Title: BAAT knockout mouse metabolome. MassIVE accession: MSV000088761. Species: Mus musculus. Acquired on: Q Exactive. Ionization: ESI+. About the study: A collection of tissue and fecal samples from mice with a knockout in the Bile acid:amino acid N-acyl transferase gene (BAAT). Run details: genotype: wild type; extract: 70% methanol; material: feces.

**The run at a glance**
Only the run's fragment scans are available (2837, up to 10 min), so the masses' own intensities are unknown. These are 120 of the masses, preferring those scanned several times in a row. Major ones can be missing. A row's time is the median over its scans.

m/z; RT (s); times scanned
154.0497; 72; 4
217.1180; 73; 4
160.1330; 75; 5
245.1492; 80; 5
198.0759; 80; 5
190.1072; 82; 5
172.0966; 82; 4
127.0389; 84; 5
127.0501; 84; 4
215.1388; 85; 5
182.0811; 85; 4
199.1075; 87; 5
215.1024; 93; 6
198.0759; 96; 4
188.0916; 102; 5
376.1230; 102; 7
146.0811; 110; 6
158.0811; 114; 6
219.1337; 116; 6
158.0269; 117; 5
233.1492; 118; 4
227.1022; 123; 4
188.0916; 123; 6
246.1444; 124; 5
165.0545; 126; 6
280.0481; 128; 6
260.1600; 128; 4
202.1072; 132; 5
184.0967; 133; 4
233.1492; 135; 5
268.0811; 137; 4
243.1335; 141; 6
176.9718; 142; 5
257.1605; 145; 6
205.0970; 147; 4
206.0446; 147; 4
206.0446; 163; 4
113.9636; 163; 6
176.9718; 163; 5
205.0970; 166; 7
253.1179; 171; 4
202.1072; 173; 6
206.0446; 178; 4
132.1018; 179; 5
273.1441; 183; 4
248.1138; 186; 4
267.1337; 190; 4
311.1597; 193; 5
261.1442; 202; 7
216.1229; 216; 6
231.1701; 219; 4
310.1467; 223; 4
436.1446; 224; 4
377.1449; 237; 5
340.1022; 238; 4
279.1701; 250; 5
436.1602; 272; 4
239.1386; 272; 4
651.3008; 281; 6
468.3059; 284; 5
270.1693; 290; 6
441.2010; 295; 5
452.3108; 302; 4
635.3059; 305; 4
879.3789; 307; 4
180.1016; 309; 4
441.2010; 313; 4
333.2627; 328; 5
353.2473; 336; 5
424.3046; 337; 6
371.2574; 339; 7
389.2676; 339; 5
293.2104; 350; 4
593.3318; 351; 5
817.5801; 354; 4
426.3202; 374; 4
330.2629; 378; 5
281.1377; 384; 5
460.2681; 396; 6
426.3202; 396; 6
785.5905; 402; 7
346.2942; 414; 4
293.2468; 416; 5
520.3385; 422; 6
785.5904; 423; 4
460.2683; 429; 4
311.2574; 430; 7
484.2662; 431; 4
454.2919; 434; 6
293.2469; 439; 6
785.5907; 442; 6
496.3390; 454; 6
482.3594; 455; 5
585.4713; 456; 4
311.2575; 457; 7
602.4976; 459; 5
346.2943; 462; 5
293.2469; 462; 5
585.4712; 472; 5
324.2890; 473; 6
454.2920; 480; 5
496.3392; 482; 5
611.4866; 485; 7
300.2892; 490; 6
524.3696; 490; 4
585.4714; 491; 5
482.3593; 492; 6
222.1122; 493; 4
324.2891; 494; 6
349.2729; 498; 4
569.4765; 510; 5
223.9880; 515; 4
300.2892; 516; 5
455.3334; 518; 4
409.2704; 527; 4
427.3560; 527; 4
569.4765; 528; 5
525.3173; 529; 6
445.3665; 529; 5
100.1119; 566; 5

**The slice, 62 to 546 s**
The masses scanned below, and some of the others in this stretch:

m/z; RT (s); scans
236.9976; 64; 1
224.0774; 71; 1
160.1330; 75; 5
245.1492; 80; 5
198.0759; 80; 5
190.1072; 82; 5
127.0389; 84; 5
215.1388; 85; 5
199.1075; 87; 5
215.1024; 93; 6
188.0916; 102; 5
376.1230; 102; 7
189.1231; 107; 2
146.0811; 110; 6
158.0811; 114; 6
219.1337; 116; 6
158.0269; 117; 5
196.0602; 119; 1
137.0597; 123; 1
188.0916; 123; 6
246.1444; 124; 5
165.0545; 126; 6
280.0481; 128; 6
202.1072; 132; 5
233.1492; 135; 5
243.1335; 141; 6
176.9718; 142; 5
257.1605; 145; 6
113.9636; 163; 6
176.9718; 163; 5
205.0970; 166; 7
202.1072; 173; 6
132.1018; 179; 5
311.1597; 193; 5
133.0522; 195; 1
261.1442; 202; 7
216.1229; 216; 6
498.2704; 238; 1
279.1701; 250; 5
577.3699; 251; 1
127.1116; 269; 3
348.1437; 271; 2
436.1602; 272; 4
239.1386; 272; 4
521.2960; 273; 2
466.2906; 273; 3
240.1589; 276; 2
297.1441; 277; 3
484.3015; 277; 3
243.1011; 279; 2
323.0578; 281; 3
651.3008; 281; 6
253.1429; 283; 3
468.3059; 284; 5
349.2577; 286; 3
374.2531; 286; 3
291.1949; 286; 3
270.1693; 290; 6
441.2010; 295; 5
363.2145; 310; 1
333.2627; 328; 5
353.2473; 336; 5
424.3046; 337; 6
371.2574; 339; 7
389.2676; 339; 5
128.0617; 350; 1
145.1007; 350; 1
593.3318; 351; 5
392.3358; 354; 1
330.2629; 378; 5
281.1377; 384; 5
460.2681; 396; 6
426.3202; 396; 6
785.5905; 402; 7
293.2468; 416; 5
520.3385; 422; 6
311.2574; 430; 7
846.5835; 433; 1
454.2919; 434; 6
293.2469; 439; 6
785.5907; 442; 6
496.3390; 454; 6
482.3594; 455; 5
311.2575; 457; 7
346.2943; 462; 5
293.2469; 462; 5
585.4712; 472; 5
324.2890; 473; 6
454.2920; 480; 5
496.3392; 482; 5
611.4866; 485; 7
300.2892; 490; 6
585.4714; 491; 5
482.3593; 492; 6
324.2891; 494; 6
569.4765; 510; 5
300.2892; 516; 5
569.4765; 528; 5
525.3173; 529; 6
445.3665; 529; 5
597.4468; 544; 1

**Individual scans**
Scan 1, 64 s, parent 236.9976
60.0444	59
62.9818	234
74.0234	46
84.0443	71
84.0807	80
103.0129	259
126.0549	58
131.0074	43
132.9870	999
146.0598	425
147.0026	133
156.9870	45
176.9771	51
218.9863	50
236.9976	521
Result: Unassigned.

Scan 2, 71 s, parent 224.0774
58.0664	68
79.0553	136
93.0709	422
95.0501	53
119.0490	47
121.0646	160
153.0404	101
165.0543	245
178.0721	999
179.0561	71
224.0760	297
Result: Ion C8H10N5O3+, likely [M+H]+ of C8H9N5O3; structure open. A better scan would help confirm this.
Chance of each structure for C8H9N5O3 [M+H]+: 2-[(6-oxo-1,7-dihydropurin-2-yl)amino]propanoic acid, CC(Nc1nc2nc[nH]c2c(=O)[nH]1)C(=O)O (0.44) | CC1(O)Nc2nc3nc[nH]c3c(=O)n2C1O (0.04) | something else (0.52)
Peak formulas, by exact mass: 153.0404 = C5H5N4O2+ (loss of C3H5NO) | 178.0721 = C7H8N5O+ (loss of CH2O2) | 179.0561 = C7H7N4O2+ (loss of CH3NO) | 224.0760 = C8H10N5O3+ precursor

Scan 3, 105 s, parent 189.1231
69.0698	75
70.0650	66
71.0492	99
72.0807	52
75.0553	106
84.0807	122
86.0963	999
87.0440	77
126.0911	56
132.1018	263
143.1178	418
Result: [M+H]+ of C8H16N2O3. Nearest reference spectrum Gly-Ile, CCC(C)C(NC(=O)CN)C(=O)O; the fit is partial, so an isomer is as likely. Ambiguous: Gly-Leu (CC(C)CC(N=C(O)CN)C(=O)O) fits too. Belongs to Organic acids and derivatives / Carboxylic acids and derivatives.
Peak formulas, by exact mass: 69.0698 = C5H9+ (loss of C3H8N2O3) | 75.0553 = C2H7N2O+ (loss of C6H10O2) | 86.0963 = C5H12N+ (loss of C3H5NO3) | 132.1018 = C6H14NO2+ (loss of C2H3NO) | 143.1178 = C7H15N2O+ (loss of CH2O2)

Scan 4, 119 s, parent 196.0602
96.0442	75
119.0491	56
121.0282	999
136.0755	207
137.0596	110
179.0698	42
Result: Ion C9H10NO4+, likely [M+H]+ of C9H9NO4; structure open.
Peak formulas, by exact mass: 96.0442 = C5H6NO+ (loss of C4H4O3) | 119.0491 = C8H7O+ (loss of CH3NO3) | 121.0282 = C7H5O2+ (loss of C2H5NO2) | 137.0596 = C8H9O2+ (loss of CHNO2)

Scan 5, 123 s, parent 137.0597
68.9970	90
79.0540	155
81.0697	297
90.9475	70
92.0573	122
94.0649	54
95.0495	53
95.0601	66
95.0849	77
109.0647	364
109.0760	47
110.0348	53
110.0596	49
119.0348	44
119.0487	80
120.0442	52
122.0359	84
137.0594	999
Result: Ion formula C8H9O2+; adduct and structure open.
Peak formulas, by exact mass: 68.9970 = C3HO2+ (loss of C5H8) | 79.0540 = C6H7+ (loss of C2H2O2) | 81.0697 = C6H9+ (loss of C2O2) | 95.0495 = C6H7O+ (loss of C2H2O) | 109.0647 = C7H9O+ (loss of CO) | 119.0487 = C8H7O+ (loss of H2O) | 122.0359 = C7H6O2+• | 137.0594 = C8H9O2+ precursor

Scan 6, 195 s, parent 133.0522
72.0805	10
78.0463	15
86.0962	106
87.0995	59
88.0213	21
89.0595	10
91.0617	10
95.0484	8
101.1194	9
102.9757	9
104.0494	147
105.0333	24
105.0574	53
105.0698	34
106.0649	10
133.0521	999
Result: Precursor loses CO to 105.0574. Small ions: 104.0494 C7H6N+, 72.0805 C4H10N+.

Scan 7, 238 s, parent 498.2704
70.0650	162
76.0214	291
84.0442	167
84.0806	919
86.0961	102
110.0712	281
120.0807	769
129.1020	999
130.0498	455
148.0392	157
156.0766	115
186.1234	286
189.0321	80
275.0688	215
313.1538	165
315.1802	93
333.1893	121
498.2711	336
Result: Ion formula probably C26H36N5O5+.
Peak formulas, by exact mass: 70.0650 = C4H8N+ | 84.0442 = C4H6NO+ | 84.0806 = C5H10N+ | 86.0961 = C5H12N+ | 110.0712 = C5H8N3+ | 120.0807 = C8H10N+ | 129.1020 = C6H13N2O+ | 130.0498 = C5H8NO3+ | 148.0392 = C8H6NO2+ | 156.0766 = C6H10N3O2+ | 186.1234 = C8H16N3O2+ | 313.1538 = C18H21N2O3+ (loss of C8H15N3O2) | 315.1802 = C17H23N4O2+ (loss of C9H13NO3) | 498.2711 = C26H36N5O5+ precursor

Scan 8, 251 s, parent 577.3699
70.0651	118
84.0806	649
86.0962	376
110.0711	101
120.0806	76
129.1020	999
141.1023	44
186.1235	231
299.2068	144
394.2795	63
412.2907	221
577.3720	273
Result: Formula candidates: C29H49N6O6+, score 0.28. Small ions: 129.1020 C6H13N2O+, 120.0806 C8H10N+, 110.0711 C5H8N3+, 86.0962 C5H12N+, 84.0806 C5H10N+, 70.0651 C4H8N+.

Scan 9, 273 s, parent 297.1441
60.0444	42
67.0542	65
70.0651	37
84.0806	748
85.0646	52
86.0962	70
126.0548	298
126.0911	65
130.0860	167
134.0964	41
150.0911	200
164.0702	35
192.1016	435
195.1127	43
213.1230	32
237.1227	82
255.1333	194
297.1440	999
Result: Ion C14H21N2O5+, likely [M+H]+ of C14H20N2O5; structure open. Likely class: Carboxylic acids and derivatives.
Peak formulas, by exact mass: 60.0444 = C2H6NO+ | 67.0542 = C5H7+ | 70.0651 = C4H8N+ | 84.0806 = C5H10N+ | 85.0646 = C5H9O+ | 86.0962 = C5H12N+ | 126.0548 = C6H8NO2+ (loss of C8H13NO3) | 126.0911 = C7H12NO+ (loss of C7H9NO4) | 130.0860 = C6H12NO2+ (loss of C8H9NO3) | 134.0964 = C9H12N+ (loss of C5H9NO5) | 150.0911 = C9H12NO+ (loss of C5H9NO4) | 164.0702 = C9H10NO2+ (loss of C5H11NO3) | 192.1016 = C11H14NO2+ (loss of C3H7NO3) | 195.1127 = C10H15N2O2+ (loss of C4H6O3) | 213.1230 = C10H17N2O3+ (loss of C4H4O2) | 237.1227 = C12H17N2O3+ (loss of C2H4O2) | 255.1333 = C12H19N2O4+ (loss of C2H2O) | 297.1440 = C14H21N2O5+ precursor

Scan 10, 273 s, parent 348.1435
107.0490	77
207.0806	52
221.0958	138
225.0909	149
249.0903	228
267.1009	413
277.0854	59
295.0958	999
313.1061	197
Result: Ion formula C18H22NO6+; adduct and structure open.
Peak formulas, by exact mass: 107.0490 = C7H7O+ | 207.0806 = C15H11O+ | 221.0958 = C16H13O+ | 225.0909 = C15H13O2+ (loss of C3H9NO4) | 249.0903 = C17H13O2+ | 267.1009 = C17H15O3+ | 277.0854 = C18H13O3+ | 295.0958 = C18H15O4+ (loss of 2 H2O + NH3) | 313.1061 = C18H17O5+ (loss of H2O + NH3)

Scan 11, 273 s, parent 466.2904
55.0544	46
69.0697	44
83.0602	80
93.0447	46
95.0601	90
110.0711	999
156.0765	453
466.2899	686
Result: Ion formula probably C24H40N3O6+. Likely class: Carboxylic acids and derivatives.
Peak formulas, by exact mass: 55.0544 = C4H7+ | 69.0697 = C5H9+ | 83.0602 = C4H7N2+ | 93.0447 = C5H5N2+ | 95.0601 = C5H7N2+ | 110.0711 = C5H8N3+ | 156.0765 = C6H10N3O2+ | 466.2899 = C24H40N3O6+ precursor

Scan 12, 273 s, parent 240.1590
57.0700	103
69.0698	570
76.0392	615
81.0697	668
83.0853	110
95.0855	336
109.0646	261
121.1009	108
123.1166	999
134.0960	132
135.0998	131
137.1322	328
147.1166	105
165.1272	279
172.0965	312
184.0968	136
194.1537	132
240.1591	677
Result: Ion C13H22NO3+, likely [M+H]+ of C13H21NO3; structure open. Likely class: Carboxylic acids and derivatives.
Chance of each structure for C13H21NO3 [M+H]+: CC(C)=CCCC(C)=CCC(=O)NCC(=O)O (in silico) (0.10) | C=C(C)C(CC=C(C)C)CC(=O)NCC(=O)O (in silico) (0.04) | something else (0.86)
Peak formulas, by exact mass: 57.0700 = C4H9+ (loss of C9H13NO3) | 69.0698 = C5H9+ (loss of C8H13NO3) | 76.0392 = C2H6NO2+ (loss of C11H16O) | 81.0697 = C6H9+ (loss of C7H13NO3) | 83.0853 = C6H11+ (loss of C7H11NO3) | 95.0855 = C7H11+ (loss of C6H11NO3) | 109.0646 = C7H9O+ (loss of C6H13NO2) | 121.1009 = C9H13+ (loss of C4H9NO3) | 123.1166 = C9H15+ (loss of C4H7NO3) | 134.0960 = C9H12N+ (loss of C4H10O3) | 137.1322 = C10H17+ (loss of C3H5NO3) | 147.1166 = C11H15+ (loss of C2H7NO3) | 165.1272 = C11H17O+ (loss of C2H5NO2) | 172.0965 = C8H14NO3+ (loss of C5H8) | 184.0968 = C9H14NO3+ (loss of C4H8) | 194.1537 = C12H20NO+ (loss of CH2O2) | 240.1591 = C13H22NO3+ precursor

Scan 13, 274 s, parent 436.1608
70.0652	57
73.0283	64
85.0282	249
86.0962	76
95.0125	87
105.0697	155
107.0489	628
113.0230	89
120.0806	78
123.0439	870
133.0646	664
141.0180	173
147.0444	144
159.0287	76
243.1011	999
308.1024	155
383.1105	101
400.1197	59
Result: Ion C21H26NO9+, likely [M+NH4]+ of C21H22O9; structure open. Likely class: Isoflavonoids.
Chance of each structure for C21H22O9 [M+NH4]+: Equol 7-O-glucuronide, O=C(O)C1OC(Oc2ccc3c(c2)OCC(c2ccc(O)cc2)C3)C(O)C(O)C1O (0.27) | Equol 4'-O-glucuronide, O=C(O)C1OC(Oc2ccc(C3COc4cc(O)ccc4C3)cc2)C(O)C(O)C1O (0.09) | something else (0.64)
Peak formulas, by exact mass: 73.0283 = C3H5O2+ | 85.0282 = C4H5O2+ | 95.0125 = C5H3O2+ | 105.0697 = C8H9+ | 107.0489 = C7H7O+ | 113.0230 = C5H5O3+ | 123.0439 = C7H7O2+ | 133.0646 = C9H9O+ | 141.0180 = C6H5O4+ | 147.0444 = C9H7O2+ | 159.0287 = C6H7O5+ | 243.1011 = C15H15O3+ (loss of C6H11NO6) | 383.1105 = C21H19O7+ (loss of 2 H2O + NH3)

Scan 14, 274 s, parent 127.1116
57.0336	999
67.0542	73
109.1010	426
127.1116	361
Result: Ion C8H15O+, likely [M+H]+ of C8H14O; structure open. Likely class: Organooxygen compounds.
Chance of each structure for C8H14O [M+H]+: octenal, CCCCCC=CC=O (0.48) | oct-6-en-3-one, CC=CCCC(=O)CC (0.07) | 5-methylhept-2-enal, CCC(C)CC=CC=O (0.03) | something else (0.42)
Peak formulas, by exact mass: 57.0336 = C3H5O+ (loss of C5H10) | 67.0542 = C5H7+ (loss of C3H8O) | 109.1010 = C8H13+ (loss of H2O) | 127.1116 = C8H15O+ precursor

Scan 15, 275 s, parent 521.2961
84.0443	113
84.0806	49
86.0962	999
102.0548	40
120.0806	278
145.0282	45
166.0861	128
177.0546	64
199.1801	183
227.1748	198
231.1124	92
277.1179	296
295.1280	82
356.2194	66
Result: Ion C26H41N4O7+, likely [M+H]+ of C26H40N4O7; structure open.
Chance of each structure for C26H40N4O7 [M+H]+: CCC(C)C(N)C(=O)NC(C(=O)NC(CCC(=O)O)C(=O)NC(Cc1ccccc1)C(=O)O)C(C)CC (in silico) (0.11) | CCC(C)C(N)C(=O)NC(CC(C)C)C(=O)NC(CCC(=O)O)C(=O)NC(Cc1ccccc1)C(=O)O (in silico) (0.04) | CCC(C)C(NC(=O)C(N)CC(C)C)C(=O)NC(CCC(=O)O)C(=O)NC(Cc1ccccc1)C(=O)O (in silico) (0.04) | something else (0.81)
Peak formulas, by exact mass: 84.0443 = C4H6NO+ | 84.0806 = C5H10N+ | 86.0962 = C5H12N+ | 102.0548 = C4H8NO2+ | 120.0806 = C8H10N+ | 145.0282 = C9H5O2+ | 166.0861 = C9H12NO2+ | 177.0546 = C10H9O3+ | 199.1801 = C11H23N2O+ | 227.1748 = C12H23N2O2+ | 231.1124 = C13H15N2O2+ | 277.1179 = C14H17N2O4+ | 295.1280 = C14H19N2O5+

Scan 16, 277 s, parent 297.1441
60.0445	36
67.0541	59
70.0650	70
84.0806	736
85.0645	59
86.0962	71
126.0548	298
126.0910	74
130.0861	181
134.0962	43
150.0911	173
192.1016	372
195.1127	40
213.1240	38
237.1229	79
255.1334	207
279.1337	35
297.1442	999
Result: Ion C14H21N2O5+, likely [M+H]+ of C14H20N2O5; structure open. Likely class: Carboxylic acids and derivatives.
Peak formulas, by exact mass: 60.0445 = C2H6NO+ | 67.0541 = C5H7+ | 70.0650 = C4H8N+ | 84.0806 = C5H10N+ | 85.0645 = C5H9O+ | 86.0962 = C5H12N+ | 126.0548 = C6H8NO2+ (loss of C8H13NO3) | 126.0910 = C7H12NO+ (loss of C7H9NO4) | 130.0861 = C6H12NO2+ (loss of C8H9NO3) | 134.0962 = C9H12N+ (loss of C5H9NO5) | 150.0911 = C9H12NO+ (loss of C5H9NO4) | 192.1016 = C11H14NO2+ (loss of C3H7NO3) | 195.1127 = C10H15N2O2+ (loss of C4H6O3) | 213.1240 = C10H17N2O3+ (loss of C4H4O2) | 237.1229 = C12H17N2O3+ (loss of C2H4O2) | 255.1334 = C12H19N2O4+ (loss of C2H2O) | 279.1337 = C14H19N2O4+ (loss of H2O) | 297.1442 = C14H21N2O5+ precursor

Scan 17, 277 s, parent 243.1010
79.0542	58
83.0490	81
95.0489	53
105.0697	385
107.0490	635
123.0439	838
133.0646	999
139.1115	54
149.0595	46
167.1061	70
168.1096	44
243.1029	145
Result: Neutral formula C15H14O3 ([M+H]+); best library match Equol, SMILES Oc1ccc(C2COc3cc(O)ccc3C2)cc1. Compound class: Phenylpropanoids and polyketides / Isoflavonoids.
Peak formulas, by exact mass: 79.0542 = C6H7+ (loss of C9H8O3) | 95.0489 = C6H7O+ (loss of C9H8O2) | 105.0697 = C8H9+ (loss of C7H6O3) | 107.0490 = C7H7O+ hydroxybenzyl | 123.0439 = C7H7O2+ (loss of C8H8O) | 133.0646 = C9H9O+ (loss of C6H6O2) | 149.0595 = C9H9O2+ (loss of C6H6O) | 243.1029 = C15H15O3+ precursor

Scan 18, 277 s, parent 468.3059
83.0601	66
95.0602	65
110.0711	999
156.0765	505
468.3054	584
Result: Ion formula C24H42N3O6+; adduct and structure open. Likely class: Carboxylic acids and derivatives.
Peak formulas, by exact mass: 83.0601 = C4H7N2+ | 95.0602 = C5H7N2+ | 110.0711 = C5H8N3+ | 156.0765 = C6H10N3O2+ | 468.3054 = C24H42N3O6+ precursor

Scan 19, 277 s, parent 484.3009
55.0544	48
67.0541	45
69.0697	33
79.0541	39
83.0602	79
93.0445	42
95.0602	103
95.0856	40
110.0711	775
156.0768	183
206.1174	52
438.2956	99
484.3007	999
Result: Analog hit: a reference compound | CCCCCCCCCCCC(=O)NC(Cc1c[nH]cn1)C(=O)O | [M+H]+ | delta +146.0579 | +C6H10O4. Likely C24H41N3O7, observed as [M+H]+. Treat the relationship as a lead only.
Peak formulas, by exact mass: 67.0541 = C5H7+ | 83.0602 = C4H7N2+ | 93.0445 = C5H5N2+ | 95.0602 = C5H7N2+ | 95.0856 = C7H11+ | 110.0711 = C5H8N3+ | 156.0768 = C6H10N3O2+ | 438.2956 = C23H40N3O5+ (loss of CH2O2) | 484.3007 = C24H42N3O7+ precursor

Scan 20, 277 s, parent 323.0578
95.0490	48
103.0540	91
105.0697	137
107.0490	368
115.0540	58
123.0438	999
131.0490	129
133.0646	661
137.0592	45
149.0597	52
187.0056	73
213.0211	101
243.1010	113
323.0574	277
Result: Ion C15H15O6S+, likely [M+H]+ of C15H14O6S; structure open.
Chance of each structure for C15H14O6S [M+H]+: O=S(=O)(O)Oc1ccc(C2COc3cc(O)ccc3C2)cc1 (0.31) | something else (0.69)
Peak formulas, by exact mass: 95.0490 = C6H7O+ | 103.0540 = C8H7+ | 105.0697 = C8H9+ | 107.0490 = C7H7O+ | 115.0540 = C9H7+ | 123.0438 = C7H7O2+ | 131.0490 = C9H7O+ (loss of C6H8O5S) | 133.0646 = C9H9O+ (loss of C6H6O5S) | 137.0592 = C8H9O2+ (loss of C7H6O4S) | 149.0597 = C9H9O2+ (loss of C6H6O4S) | 187.0056 = C7H7O4S+ (loss of C8H8O2) | 213.0211 = C9H9O4S+ (loss of C6H6O2) | 243.1010 = C15H15O3+ (loss of SO3) | 323.0574 = C15H15O6S+ precursor

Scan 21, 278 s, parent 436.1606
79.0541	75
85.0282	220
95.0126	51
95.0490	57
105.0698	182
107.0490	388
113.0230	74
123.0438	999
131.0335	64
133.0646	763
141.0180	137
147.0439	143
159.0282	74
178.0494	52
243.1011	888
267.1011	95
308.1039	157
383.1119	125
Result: Ion C21H26NO9+, likely [M+NH4]+ of C21H22O9; structure open. Likely class: Isoflavonoids.
Chance of each structure for C21H22O9 [M+NH4]+: Equol 7-O-glucuronide, O=C(O)C1OC(Oc2ccc3c(c2)OCC(c2ccc(O)cc2)C3)C(O)C(O)C1O (0.27) | Equol 4'-O-glucuronide, O=C(O)C1OC(Oc2ccc(C3COc4cc(O)ccc4C3)cc2)C(O)C(O)C1O (0.09) | something else (0.64)
Peak formulas, by exact mass: 79.0541 = C6H7+ | 85.0282 = C4H5O2+ | 95.0126 = C5H3O2+ | 95.0490 = C6H7O+ | 105.0698 = C8H9+ | 107.0490 = C7H7O+ | 113.0230 = C5H5O3+ | 123.0438 = C7H7O2+ | 131.0335 = C5H7O4+ | 133.0646 = C9H9O+ | 141.0180 = C6H5O4+ | 147.0439 = C9H7O2+ | 159.0282 = C6H7O5+ | 178.0494 = C9H8NO3+ | 243.1011 = C15H15O3+ (loss of C6H11NO6) | 267.1011 = C17H15O3+ (loss of C4H11NO6) | 308.1039 = C19H16O4+• | 383.1119 = C21H19O7+ (loss of 2 H2O + NH3)

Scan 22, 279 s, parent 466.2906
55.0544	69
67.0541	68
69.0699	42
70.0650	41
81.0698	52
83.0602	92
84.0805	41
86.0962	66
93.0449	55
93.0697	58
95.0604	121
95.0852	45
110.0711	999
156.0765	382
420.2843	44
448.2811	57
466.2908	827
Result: Elutes with scan 19, and together they fit one molecule, C24H41N3O7, as [M+H]+ there and [M+H-H2O]+ here. So this ion is probably C24H40N3O6+.
Peak formulas, by exact mass: 55.0544 = C4H7+ | 67.0541 = C5H7+ | 69.0699 = C5H9+ | 70.0650 = C4H8N+ | 81.0698 = C6H9+ | 83.0602 = C4H7N2+ | 84.0805 = C5H10N+ | 86.0962 = C5H12N+ | 93.0449 = C5H5N2+ | 93.0697 = C7H9+ | 95.0604 = C5H7N2+ | 95.0852 = C7H11+ | 110.0711 = C5H8N3+ | 156.0765 = C6H10N3O2+ | 420.2843 = C23H38N3O4+ (loss of CH2O2) | 448.2811 = C24H38N3O5+ (loss of H2O) | 466.2908 = C24H40N3O6+ precursor

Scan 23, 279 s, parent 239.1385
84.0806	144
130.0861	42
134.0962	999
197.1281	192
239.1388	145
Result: Ion formula C12H19N2O3+; adduct and structure open. Likely class: Carboxylic acids and derivatives.
Peak formulas, by exact mass: 84.0806 = C5H10N+ (loss of C7H9NO3) | 130.0861 = C6H12NO2+ (loss of C6H7NO) | 134.0962 = C9H12N+ (loss of C3H7NO3) | 197.1281 = C10H17N2O2+ (loss of C2H2O) | 239.1388 = C12H19N2O3+ precursor

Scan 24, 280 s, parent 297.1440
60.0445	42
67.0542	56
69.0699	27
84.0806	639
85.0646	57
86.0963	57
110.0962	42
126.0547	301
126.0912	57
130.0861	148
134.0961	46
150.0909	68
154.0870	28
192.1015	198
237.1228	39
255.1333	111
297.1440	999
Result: Ion C14H21N2O5+, likely [M+H]+ of C14H20N2O5; structure open. Likely class: Carboxylic acids and derivatives.
Chance of each structure for C14H20N2O5 [M+H]+: CC(=O)NC(CCCCn1cc(O)c(=O)cc1C)C(=O)O (in silico) (0.10) | CC(=O)NC(CCCCn1ccc(=O)c(O)c1C)C(=O)O (in silico) (0.07) | something else (0.83)
Peak formulas, by exact mass: 60.0445 = C2H6NO+ | 67.0542 = C5H7+ | 69.0699 = C5H9+ | 84.0806 = C5H10N+ | 85.0646 = C5H9O+ | 86.0963 = C5H12N+ | 110.0962 = C7H12N+ (loss of C7H9NO5) | 126.0547 = C6H8NO2+ (loss of C8H13NO3) | 126.0912 = C7H12NO+ (loss of C7H9NO4) | 130.0861 = C6H12NO2+ (loss of C8H9NO3) | 134.0961 = C9H12N+ (loss of C5H9NO5) | 150.0909 = C9H12NO+ (loss of C5H9NO4) | 192.1015 = C11H14NO2+ (loss of C3H7NO3) | 237.1228 = C12H17N2O3+ (loss of C2H4O2) | 255.1333 = C12H19N2O4+ (loss of C2H2O) | 297.1440 = C14H21N2O5+ precursor

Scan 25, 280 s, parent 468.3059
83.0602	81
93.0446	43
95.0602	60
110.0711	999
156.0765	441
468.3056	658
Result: Ion formula C24H42N3O6+; adduct and structure open. Likely class: Carboxylic acids and derivatives.
Peak formulas, by exact mass: 83.0602 = C4H7N2+ | 93.0446 = C5H5N2+ | 95.0602 = C5H7N2+ | 110.0711 = C5H8N3+ | 156.0765 = C6H10N3O2+ | 468.3056 = C24H42N3O6+ precursor

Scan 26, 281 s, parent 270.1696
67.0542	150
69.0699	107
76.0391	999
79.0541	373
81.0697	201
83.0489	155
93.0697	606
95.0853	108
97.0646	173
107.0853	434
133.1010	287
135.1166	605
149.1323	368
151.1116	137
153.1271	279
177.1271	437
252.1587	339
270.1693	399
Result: Ion formula C14H24NO4+; adduct and structure open. Likely class: Carboxylic acids and derivatives.
Peak formulas, by exact mass: 67.0542 = C5H7+ | 69.0699 = C5H9+ | 76.0391 = C2H6NO2+ (loss of C12H18O2) | 79.0541 = C6H7+ (loss of C8H17NO4) | 81.0697 = C6H9+ (loss of C8H15NO4) | 83.0489 = C5H7O+ (loss of C9H17NO3) | 93.0697 = C7H9+ (loss of C7H15NO4) | 95.0853 = C7H11+ (loss of C7H13NO4) | 97.0646 = C6H9O+ (loss of C8H15NO3) | 107.0853 = C8H11+ (loss of C6H13NO4) | 133.1010 = C10H13+ (loss of C4H11NO4) | 135.1166 = C10H15+ (loss of C4H9NO4) | 149.1323 = C11H17+ (loss of C3H7NO4) | 151.1116 = C10H15O+ (loss of C4H9NO3) | 153.1271 = C10H17O+ (loss of C4H7NO3) | 177.1271 = C12H17O+ (loss of C2H7NO3) | 252.1587 = C14H22NO3+ (loss of H2O) | 270.1693 = C14H24NO4+ precursor

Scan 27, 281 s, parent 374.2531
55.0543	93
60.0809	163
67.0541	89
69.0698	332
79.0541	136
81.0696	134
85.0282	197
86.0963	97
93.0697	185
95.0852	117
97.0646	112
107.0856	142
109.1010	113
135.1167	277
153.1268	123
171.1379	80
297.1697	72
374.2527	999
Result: acylcarnitine; CAR 12:1;O2; C19H35NO6; [M+H]+. The places of the oxygens and of any double bond are not determined.
Peak formulas, by exact mass: 55.0543 = C4H7+ | 60.0809 = C3H10N+ | 67.0541 = C5H7+ | 69.0698 = C5H9+ | 79.0541 = C6H7+ | 81.0696 = C6H9+ | 85.0282 = C4H5O2+ | 86.0963 = C5H12N+ | 93.0697 = C7H9+ | 95.0852 = C7H11+ | 97.0646 = C6H9O+ | 107.0856 = C8H11+ | 109.1010 = C8H13+ | 135.1167 = C10H15+ | 153.1268 = C10H17O+ | 171.1379 = C10H19O2+ | 297.1697 = C16H25O5+ | 374.2527 = C19H36NO6+ precursor

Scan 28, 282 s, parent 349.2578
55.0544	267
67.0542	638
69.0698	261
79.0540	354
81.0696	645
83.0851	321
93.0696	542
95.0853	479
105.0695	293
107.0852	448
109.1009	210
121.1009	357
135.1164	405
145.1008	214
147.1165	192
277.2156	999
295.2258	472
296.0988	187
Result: Ion C18H37O6+, likely [M+H]+ of C18H36O6; structure open. Likely class: Fatty Acyls.
Chance of each structure for C18H36O6 [M+H]+: 9,10,12,13-Tetrahydroxyoctadecanoic acid, CCCCCC(O)C(O)CC(O)C(O)CCCCCCCC(=O)O (0.19) | O=C(O)CCCCCCCC(O)CCC(O)C(O)CCCCCO (in silico) (0.05) | something else (0.76)
Peak formulas, by exact mass: 55.0544 = C4H7+ | 67.0542 = C5H7+ | 69.0698 = C5H9+ | 79.0540 = C6H7+ | 81.0696 = C6H9+ | 83.0851 = C6H11+ | 93.0696 = C7H9+ | 95.0853 = C7H11+ | 105.0695 = C8H9+ | 107.0852 = C8H11+ | 109.1009 = C8H13+ | 121.1009 = C9H13+ | 135.1164 = C10H15+ | 145.1008 = C11H13+ | 147.1165 = C11H15+ | 277.2156 = C18H29O2+ | 295.2258 = C18H31O3+ (loss of 3 H2O)

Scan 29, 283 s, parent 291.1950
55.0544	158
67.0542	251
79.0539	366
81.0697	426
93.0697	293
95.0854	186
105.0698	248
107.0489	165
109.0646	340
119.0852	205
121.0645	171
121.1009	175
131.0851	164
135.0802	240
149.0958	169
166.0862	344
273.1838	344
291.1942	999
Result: Ion formula C18H27O3+; adduct and structure open.
Peak formulas, by exact mass: 55.0544 = C4H7+ | 67.0542 = C5H7+ | 79.0539 = C6H7+ | 81.0697 = C6H9+ | 93.0697 = C7H9+ (loss of C11H18O3) | 95.0854 = C7H11+ (loss of C11H16O3) | 105.0698 = C8H9+ (loss of C10H18O3) | 107.0489 = C7H7O+ (loss of C11H20O2) | 109.0646 = C7H9O+ (loss of C11H18O2) | 119.0852 = C9H11+ (loss of C9H16O3) | 121.0645 = C8H9O+ (loss of C10H18O2) | 121.1009 = C9H13+ (loss of C9H14O3) | 131.0851 = C10H11+ (loss of C8H16O3) | 135.0802 = C9H11O+ (loss of C9H16O2) | 149.0958 = C10H13O+ (loss of C8H14O2) | 273.1838 = C18H25O2+ (loss of H2O) | 291.1942 = C18H27O3+ precursor

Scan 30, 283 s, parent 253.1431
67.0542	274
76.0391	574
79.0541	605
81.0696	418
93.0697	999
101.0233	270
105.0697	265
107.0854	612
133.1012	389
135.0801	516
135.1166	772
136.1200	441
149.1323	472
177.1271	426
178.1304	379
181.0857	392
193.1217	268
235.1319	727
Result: Ion formula C14H21O4+; adduct and structure open.
Peak formulas, by exact mass: 67.0542 = C5H7+ (loss of C9H14O4) | 79.0541 = C6H7+ (loss of C8H14O4) | 81.0696 = C6H9+ (loss of C8H12O4) | 93.0697 = C7H9+ (loss of C7H12O4) | 101.0233 = C4H5O3+ (loss of C10H16O) | 105.0697 = C8H9+ (loss of C6H12O4) | 107.0854 = C8H11+ (loss of C6H10O4) | 133.1012 = C10H13+ (loss of C4H8O4) | 135.0801 = C9H11O+ (loss of C5H10O3) | 135.1166 = C10H15+ (loss of C4H6O4) | 149.1323 = C11H17+ (loss of C3H4O4) | 177.1271 = C12H17O+ (loss of C2H4O3) | 181.0857 = C10H13O3+ (loss of C4H8O) | 193.1217 = C12H17O2+ (loss of C2H4O2) | 235.1319 = C14H19O3+ (loss of H2O)

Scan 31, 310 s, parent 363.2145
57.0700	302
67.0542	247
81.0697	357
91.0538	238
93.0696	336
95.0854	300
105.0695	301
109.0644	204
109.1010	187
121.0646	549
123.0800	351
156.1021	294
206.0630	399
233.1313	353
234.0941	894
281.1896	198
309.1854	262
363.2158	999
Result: Ion C21H31O5+, likely [M+H]+ of C21H30O5; structure open. Likely class: Steroids and steroid derivatives.
Peak formulas, by exact mass: 57.0700 = C4H9+ | 67.0542 = C5H7+ | 81.0697 = C6H9+ | 91.0538 = C7H7+ | 93.0696 = C7H9+ | 95.0854 = C7H11+ | 105.0695 = C8H9+ | 109.0644 = C7H9O+ | 109.1010 = C8H13+ | 121.0646 = C8H9O+ | 123.0800 = C8H11O+ | 233.1313 = C18H17+ | 281.1896 = C20H25O+ | 309.1854 = C21H25O2+ (loss of 3 H2O) | 363.2158 = C21H31O5+ precursor

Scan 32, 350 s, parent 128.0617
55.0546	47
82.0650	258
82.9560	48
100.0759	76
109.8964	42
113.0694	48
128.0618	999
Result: Not annotated.

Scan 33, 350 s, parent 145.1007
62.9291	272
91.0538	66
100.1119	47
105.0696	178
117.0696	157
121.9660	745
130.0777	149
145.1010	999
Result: Ion formula C11H13+; adduct and structure open.

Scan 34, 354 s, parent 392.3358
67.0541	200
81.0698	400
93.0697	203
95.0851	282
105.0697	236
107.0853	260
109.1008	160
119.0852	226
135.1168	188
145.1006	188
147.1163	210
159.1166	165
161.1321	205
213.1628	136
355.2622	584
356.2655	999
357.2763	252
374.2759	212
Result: Small ions: 161.1321 C12H17+, 159.1166 C12H15+, 147.1163 C11H15+, 145.1006 C11H13+, 135.1168 C10H15+, 119.0852 C9H11+, 109.1008 C8H13+, 107.0853 C8H11+, 105.0697 C8H9+, 95.0851 C7H11+, 93.0697 C7H9+, 81.0698 C6H9+, 67.0541 C5H7+.

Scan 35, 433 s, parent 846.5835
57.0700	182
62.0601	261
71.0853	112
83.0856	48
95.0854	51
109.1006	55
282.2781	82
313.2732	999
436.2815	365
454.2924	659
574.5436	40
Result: Small ions: 109.1006 C8H13+, 95.0854 C7H11+, 71.0853 C5H11+, 62.0601 C2H8NO+, 57.0700 C4H9+.

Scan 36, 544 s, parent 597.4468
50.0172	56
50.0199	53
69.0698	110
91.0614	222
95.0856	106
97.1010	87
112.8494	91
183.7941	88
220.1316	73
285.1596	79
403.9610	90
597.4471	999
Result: Ion formula probably C36H62NaO5+. This ion alone may not settle the call.

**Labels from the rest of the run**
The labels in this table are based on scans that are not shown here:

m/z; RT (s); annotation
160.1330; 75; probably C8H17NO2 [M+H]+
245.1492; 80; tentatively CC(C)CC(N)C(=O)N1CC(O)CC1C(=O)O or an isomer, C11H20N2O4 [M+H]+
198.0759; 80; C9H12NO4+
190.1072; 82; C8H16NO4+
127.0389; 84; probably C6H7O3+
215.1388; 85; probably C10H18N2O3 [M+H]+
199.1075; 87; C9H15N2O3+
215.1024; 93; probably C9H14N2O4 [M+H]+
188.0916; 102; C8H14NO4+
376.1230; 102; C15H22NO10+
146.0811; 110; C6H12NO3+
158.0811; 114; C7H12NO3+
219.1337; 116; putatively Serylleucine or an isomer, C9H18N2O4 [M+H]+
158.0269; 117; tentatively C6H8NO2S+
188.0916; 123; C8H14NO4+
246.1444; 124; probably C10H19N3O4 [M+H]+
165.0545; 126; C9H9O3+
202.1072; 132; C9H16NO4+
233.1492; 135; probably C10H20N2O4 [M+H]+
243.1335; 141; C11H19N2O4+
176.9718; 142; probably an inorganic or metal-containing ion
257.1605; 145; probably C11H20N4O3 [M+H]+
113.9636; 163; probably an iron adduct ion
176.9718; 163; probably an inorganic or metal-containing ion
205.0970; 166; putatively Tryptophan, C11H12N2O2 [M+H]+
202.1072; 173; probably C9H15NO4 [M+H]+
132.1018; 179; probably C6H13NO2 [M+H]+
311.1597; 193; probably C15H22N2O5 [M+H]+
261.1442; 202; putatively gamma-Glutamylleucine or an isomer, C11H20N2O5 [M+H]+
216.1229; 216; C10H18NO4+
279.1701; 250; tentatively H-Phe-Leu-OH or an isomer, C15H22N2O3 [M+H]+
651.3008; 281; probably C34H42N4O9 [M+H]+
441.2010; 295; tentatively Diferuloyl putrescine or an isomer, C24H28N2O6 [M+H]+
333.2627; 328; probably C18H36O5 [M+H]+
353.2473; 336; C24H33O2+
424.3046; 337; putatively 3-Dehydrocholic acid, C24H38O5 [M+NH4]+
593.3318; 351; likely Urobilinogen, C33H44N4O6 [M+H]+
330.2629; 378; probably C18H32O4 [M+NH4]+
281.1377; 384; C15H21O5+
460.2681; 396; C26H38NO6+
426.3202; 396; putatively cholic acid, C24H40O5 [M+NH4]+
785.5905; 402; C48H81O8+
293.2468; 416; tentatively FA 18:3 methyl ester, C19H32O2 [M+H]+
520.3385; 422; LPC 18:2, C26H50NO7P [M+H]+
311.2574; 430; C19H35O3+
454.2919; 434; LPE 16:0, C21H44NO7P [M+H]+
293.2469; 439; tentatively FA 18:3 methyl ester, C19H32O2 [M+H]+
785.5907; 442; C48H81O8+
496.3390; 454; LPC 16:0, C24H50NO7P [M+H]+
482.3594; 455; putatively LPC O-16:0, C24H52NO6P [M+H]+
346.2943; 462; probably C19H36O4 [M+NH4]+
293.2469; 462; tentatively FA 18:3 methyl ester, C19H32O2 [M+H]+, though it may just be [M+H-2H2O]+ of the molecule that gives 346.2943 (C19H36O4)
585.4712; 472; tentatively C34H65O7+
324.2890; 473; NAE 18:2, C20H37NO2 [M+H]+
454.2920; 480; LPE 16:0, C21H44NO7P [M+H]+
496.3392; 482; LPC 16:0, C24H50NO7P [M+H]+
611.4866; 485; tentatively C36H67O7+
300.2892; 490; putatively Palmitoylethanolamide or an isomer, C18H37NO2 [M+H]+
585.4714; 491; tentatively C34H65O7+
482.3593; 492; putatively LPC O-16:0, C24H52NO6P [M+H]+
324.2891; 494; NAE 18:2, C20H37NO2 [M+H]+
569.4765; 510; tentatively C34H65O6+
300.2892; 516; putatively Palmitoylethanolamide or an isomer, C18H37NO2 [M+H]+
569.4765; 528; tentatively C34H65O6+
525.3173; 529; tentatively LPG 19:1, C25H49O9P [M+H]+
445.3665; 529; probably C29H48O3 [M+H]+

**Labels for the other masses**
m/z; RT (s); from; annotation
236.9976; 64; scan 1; unknown
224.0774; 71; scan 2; probably C8H9N5O3 [M+H]+
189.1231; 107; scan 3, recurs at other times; tentatively Gly-Ile or an isomer, C8H16N2O3 [M+H]+ (perhaps background, or a peak's tail)
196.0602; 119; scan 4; probably C9H9NO4 [M+H]+
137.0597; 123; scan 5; C8H9O2+
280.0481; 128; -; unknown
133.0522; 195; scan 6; unknown
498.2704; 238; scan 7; tentatively C26H36N5O5+
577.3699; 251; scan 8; unknown
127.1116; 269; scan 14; probably C8H14O [M+H]+
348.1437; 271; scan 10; C18H22NO6+
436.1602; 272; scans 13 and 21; probably C21H22O9 [M+NH4]+
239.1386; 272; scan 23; C12H19N2O3+
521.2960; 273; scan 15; probably C26H40N4O7 [M+H]+
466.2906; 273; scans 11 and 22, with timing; probably [M+H-H2O]+ of the molecule that gives 484.3015 (C24H41N3O7)
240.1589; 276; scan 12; probably C13H21NO3 [M+H]+
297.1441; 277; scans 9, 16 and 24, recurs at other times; probably C14H20N2O5 [M+H]+ (perhaps background, or a peak's tail)
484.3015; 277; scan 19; probably C24H41N3O7 [M+H]+
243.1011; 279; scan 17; putatively Equol, C15H14O3 [M+H]+
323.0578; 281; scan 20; probably C15H14O6S [M+H]+
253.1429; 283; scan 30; C14H21O4+
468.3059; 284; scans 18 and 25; C24H42N3O6+
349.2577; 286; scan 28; probably C18H36O6 [M+H]+
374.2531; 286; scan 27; CAR 12:1;O2, C19H35NO6 [M+H]+
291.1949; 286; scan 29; C18H27O3+
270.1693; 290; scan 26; C14H24NO4+
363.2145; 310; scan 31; probably C21H30O5 [M+H]+
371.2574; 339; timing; probably [M+H-2H2O]+ of the molecule that gives 424.3046 (putatively 3-Dehydrocholic acid)
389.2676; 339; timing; probably [M+H-H2O]+ of the molecule that gives 424.3046 (putatively 3-Dehydrocholic acid)
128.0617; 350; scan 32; unknown
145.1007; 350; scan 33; probably C11H13+
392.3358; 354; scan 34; unknown
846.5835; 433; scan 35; unknown
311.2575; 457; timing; probably [M+H-H2O]+ of the molecule that gives 346.2943 (C19H36O4)
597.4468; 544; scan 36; tentatively C36H62NaO5+

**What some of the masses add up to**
- At 277 s, 2 masses probably come from one molecule, C24H41N3O7: 484.3015 [M+H]+ and 466.2906 [M+H-H2O]+.
- At 337 s, 3 masses probably come from one molecule, putatively 3-Dehydrocholic acid (C24H38O5): 424.3046 [M+NH4]+, 389.2676 [M+H-H2O]+ and 371.2574 [M+H-2H2O]+.
- At 462 s, 2 masses probably come from one molecule, C19H36O4: 346.2943 [M+NH4]+ and 311.2575 [M+H-H2O]+.